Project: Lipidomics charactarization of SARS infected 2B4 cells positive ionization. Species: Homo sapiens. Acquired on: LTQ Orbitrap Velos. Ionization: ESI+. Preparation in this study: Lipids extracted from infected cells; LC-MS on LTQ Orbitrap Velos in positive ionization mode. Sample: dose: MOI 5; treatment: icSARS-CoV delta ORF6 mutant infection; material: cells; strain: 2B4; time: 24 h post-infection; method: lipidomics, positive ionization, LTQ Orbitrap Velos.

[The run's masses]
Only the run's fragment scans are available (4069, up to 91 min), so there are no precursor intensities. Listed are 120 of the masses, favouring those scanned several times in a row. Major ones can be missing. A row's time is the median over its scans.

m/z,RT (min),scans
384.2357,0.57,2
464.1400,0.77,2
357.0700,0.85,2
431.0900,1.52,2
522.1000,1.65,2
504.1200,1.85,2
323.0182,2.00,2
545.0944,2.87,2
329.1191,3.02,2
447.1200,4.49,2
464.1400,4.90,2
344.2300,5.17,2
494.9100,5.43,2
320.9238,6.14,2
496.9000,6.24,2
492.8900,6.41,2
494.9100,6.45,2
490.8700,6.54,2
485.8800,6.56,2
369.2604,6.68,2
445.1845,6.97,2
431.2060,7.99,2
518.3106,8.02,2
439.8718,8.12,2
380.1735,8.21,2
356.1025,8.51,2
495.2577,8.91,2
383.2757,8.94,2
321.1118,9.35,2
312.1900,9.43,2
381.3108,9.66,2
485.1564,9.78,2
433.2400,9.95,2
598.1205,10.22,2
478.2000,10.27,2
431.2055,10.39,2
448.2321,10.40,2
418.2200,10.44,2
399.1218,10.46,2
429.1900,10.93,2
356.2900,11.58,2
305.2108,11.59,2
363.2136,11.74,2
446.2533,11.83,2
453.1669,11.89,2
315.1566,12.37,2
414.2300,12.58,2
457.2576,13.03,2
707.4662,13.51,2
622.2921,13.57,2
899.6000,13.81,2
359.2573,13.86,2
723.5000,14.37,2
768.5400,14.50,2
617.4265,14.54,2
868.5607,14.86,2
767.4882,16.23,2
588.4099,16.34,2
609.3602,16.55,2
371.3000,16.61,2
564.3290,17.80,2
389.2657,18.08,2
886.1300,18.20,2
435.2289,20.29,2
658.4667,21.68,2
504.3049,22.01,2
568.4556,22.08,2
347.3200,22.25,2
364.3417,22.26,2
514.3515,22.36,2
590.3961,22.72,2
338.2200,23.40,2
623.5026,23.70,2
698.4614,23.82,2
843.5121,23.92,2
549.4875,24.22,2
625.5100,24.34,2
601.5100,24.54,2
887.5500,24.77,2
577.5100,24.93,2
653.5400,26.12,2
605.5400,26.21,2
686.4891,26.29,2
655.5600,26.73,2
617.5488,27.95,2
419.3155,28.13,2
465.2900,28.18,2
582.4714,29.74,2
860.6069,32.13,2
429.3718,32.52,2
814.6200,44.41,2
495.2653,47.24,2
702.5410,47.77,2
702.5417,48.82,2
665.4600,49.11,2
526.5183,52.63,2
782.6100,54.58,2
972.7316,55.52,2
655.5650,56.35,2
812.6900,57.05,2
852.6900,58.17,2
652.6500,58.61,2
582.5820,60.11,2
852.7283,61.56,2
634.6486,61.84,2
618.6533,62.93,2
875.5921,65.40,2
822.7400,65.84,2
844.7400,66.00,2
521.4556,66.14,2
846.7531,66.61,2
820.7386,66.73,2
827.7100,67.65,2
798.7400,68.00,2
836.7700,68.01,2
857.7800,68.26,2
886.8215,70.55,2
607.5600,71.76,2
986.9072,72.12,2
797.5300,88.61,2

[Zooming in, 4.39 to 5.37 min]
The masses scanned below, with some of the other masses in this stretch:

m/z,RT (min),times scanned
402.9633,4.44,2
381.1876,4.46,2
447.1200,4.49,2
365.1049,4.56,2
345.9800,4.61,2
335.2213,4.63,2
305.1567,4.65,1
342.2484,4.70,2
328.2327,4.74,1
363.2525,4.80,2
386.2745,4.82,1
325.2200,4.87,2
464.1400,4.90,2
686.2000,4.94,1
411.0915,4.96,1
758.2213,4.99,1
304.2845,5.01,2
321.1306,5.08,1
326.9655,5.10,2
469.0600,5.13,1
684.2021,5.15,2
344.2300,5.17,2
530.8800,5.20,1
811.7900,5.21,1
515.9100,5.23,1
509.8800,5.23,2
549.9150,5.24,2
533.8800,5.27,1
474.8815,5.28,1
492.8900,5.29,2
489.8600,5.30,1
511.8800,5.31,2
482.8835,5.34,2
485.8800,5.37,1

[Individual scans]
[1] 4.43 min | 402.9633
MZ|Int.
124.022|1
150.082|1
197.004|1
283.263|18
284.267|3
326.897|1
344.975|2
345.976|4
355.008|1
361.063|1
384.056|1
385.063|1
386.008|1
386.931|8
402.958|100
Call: Likely inorganic or metal-containing ion. This scan alone may not settle the call.

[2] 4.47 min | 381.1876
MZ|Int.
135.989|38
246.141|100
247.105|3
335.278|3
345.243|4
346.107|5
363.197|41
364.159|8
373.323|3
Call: Composition C16H25N6O5+; not identified further. This scan alone may not settle the call.

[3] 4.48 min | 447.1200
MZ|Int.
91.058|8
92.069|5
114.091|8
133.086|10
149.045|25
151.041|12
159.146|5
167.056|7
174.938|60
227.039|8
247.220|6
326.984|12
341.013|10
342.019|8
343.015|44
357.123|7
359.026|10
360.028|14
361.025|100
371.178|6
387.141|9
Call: By mass alone: 149.045 C5H9O5+, 133.086 C6H13O3+.

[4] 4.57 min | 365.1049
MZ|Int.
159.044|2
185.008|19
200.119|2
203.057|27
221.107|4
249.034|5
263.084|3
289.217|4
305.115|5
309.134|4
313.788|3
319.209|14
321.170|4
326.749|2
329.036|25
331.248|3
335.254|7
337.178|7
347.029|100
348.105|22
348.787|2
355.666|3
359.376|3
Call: Best ion formula, uncertain: C12H22NaO11+. Much of the strong signal is not assigned to this ion.

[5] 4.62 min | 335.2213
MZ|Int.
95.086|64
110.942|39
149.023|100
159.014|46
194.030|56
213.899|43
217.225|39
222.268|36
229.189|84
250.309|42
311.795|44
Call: Composition C20H31O4+; not identified further.

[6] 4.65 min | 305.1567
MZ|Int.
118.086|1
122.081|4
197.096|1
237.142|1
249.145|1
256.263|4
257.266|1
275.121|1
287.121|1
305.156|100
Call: By mass alone: 122.081 C4H12NO3+, 118.086 C5H12NO2+.

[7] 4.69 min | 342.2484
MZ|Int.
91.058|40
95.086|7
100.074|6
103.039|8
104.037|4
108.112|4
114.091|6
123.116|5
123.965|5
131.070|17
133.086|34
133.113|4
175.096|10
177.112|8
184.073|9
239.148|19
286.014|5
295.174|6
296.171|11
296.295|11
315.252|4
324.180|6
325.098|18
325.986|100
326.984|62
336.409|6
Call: Best ion formula, uncertain: C15H36NO7+. Another ion of the same compound would help confirm this.

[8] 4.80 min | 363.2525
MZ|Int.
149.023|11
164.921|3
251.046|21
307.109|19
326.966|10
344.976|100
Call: Best ion formula, uncertain: C22H35O4+. Much of the strong signal is not assigned to this ion.

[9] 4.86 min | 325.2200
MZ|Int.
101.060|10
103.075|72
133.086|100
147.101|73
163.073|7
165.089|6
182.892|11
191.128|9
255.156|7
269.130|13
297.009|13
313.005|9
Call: C15H33O7+; most likely C15H32O7 as [M+H]+. No structure assigned.
Ranked candidates for C15H32O7 [M+H]+: CCOCCOCCOCCOCCOCCOCCOC 27%; COCCOCCOCCCOCCOCCOCCOC (in silico) 5%; not listed 68%
Peak assignments: 101.060: C5H9O2+; 103.075: C5H11O2+; 133.086: C6H13O3+ (loss of C9H20O4); 147.101: C7H15O3+ (loss of C8H18O4); 191.128: C9H19O4+ (loss of C6H14O3)

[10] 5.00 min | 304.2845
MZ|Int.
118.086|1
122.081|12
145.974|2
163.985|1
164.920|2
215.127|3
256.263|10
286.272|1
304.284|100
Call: [M+H]+ of C17H37NO3; a weak lead is N,N-bis(2-hydroxyethyl)tridecan-1-amine oxide, CCCCCCCCCCCCC[N+]([O-])(CCO)CCO or something close to it. Likely class: Organonitrogen compounds.
Ranked candidates for C17H37NO3 [M+H]+: N,N-bis(2-hydroxyethyl)tridecan-1-amine oxide, CCCCCCCCCCCCC[N+]([O-])(CCO)CCO 37%; not listed 63%
Peak assignments: 118.086: C5H12NO2+ (loss of C12H26O); 122.081: C4H12NO3+ (loss of C13H26); 256.263: C16H34NO+ (loss of CH4O2); 304.284: C17H38NO3+ precursor

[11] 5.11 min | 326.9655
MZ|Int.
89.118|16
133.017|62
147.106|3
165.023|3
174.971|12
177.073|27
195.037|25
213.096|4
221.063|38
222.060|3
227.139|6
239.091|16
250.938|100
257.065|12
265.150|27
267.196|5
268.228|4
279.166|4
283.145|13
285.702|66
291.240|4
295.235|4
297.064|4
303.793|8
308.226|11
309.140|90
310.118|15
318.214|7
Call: Likely inorganic or metal-containing ion. This scan alone may not settle the call.

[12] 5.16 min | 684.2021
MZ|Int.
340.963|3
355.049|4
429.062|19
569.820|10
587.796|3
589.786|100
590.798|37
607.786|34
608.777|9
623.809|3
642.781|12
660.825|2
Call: Likely siloxane background ion. This scan alone may not settle the call.

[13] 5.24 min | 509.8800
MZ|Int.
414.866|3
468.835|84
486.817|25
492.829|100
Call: Likely inorganic or metal-containing ion.

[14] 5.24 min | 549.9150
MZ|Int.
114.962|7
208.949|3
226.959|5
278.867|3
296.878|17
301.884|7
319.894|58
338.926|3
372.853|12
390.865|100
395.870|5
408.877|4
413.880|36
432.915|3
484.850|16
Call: Likely inorganic or metal-containing ion.

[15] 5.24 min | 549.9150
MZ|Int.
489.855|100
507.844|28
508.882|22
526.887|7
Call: Likely inorganic or metal-containing ion.

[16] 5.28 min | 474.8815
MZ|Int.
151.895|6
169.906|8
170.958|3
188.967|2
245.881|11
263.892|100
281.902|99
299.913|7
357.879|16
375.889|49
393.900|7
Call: Likely inorganic or metal-containing ion.

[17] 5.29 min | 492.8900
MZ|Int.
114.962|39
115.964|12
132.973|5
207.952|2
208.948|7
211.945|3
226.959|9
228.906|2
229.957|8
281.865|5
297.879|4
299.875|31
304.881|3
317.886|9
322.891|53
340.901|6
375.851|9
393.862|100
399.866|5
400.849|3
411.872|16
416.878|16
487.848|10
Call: Likely inorganic or metal-containing ion.

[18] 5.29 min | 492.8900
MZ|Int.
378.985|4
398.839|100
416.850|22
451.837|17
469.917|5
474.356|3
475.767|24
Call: Likely inorganic or metal-containing ion.

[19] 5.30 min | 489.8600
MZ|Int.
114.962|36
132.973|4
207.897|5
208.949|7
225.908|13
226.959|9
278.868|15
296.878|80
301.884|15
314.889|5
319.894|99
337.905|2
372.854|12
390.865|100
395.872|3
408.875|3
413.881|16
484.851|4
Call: Likely inorganic or metal-containing ion.

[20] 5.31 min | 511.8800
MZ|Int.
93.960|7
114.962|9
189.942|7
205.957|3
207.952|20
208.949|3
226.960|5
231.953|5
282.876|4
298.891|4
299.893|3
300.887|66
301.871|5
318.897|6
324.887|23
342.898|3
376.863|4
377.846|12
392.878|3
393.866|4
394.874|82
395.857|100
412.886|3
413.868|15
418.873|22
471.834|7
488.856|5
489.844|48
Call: Likely inorganic or metal-containing ion.

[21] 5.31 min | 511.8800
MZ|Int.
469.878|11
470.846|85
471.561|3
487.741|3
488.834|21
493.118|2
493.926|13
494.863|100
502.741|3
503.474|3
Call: Likely inorganic or metal-containing ion.

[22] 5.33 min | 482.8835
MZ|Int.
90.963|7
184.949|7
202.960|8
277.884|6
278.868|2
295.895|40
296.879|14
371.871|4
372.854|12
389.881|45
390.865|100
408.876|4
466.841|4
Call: Likely inorganic or metal-containing ion.

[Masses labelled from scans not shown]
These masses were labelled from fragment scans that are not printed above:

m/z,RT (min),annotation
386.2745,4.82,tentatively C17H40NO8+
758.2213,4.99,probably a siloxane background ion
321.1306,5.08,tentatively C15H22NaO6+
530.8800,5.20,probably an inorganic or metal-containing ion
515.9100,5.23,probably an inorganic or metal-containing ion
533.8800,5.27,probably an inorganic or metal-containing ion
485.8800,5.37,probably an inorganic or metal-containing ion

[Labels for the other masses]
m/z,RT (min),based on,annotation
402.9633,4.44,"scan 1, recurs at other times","probably an inorganic or metal-containing ion (perhaps background, or a peak's tail)"
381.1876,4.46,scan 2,probably C16H25N6O5+
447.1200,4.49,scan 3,unknown
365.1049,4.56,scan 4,tentatively C12H22NaO11+ (the spectrum may be mixed)
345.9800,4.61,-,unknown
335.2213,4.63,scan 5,probably C20H31O4+
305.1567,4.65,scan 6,unknown
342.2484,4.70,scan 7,tentatively C15H36NO7+
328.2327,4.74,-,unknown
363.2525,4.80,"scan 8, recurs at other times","tentatively C22H35O4+ (the spectrum may be mixed) (perhaps background, or a peak's tail)"
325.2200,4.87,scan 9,probably C15H32O7 [M+H]+
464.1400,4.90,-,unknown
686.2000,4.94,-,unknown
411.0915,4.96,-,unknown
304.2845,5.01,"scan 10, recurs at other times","tentatively N,N-bis(2-hydroxyethyl)tridecan-1-amine oxide or an isomer, C17H37NO3 [M+H]+, usually a lab contaminant (perhaps background, or a peak's tail)"
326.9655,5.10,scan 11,probably an inorganic or metal-containing ion
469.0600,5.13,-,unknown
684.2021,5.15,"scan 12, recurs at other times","probably a siloxane background ion (perhaps background, or a peak's tail)"
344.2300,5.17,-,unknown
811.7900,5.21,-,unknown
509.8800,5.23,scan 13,probably an inorganic or metal-containing ion
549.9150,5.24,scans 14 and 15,probably an inorganic or metal-containing ion
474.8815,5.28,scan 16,probably an inorganic or metal-containing ion
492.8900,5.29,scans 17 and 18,probably an inorganic or metal-containing ion
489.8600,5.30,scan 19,probably an inorganic or metal-containing ion
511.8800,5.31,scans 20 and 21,probably an inorganic or metal-containing ion
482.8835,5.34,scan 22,probably an inorganic or metal-containing ion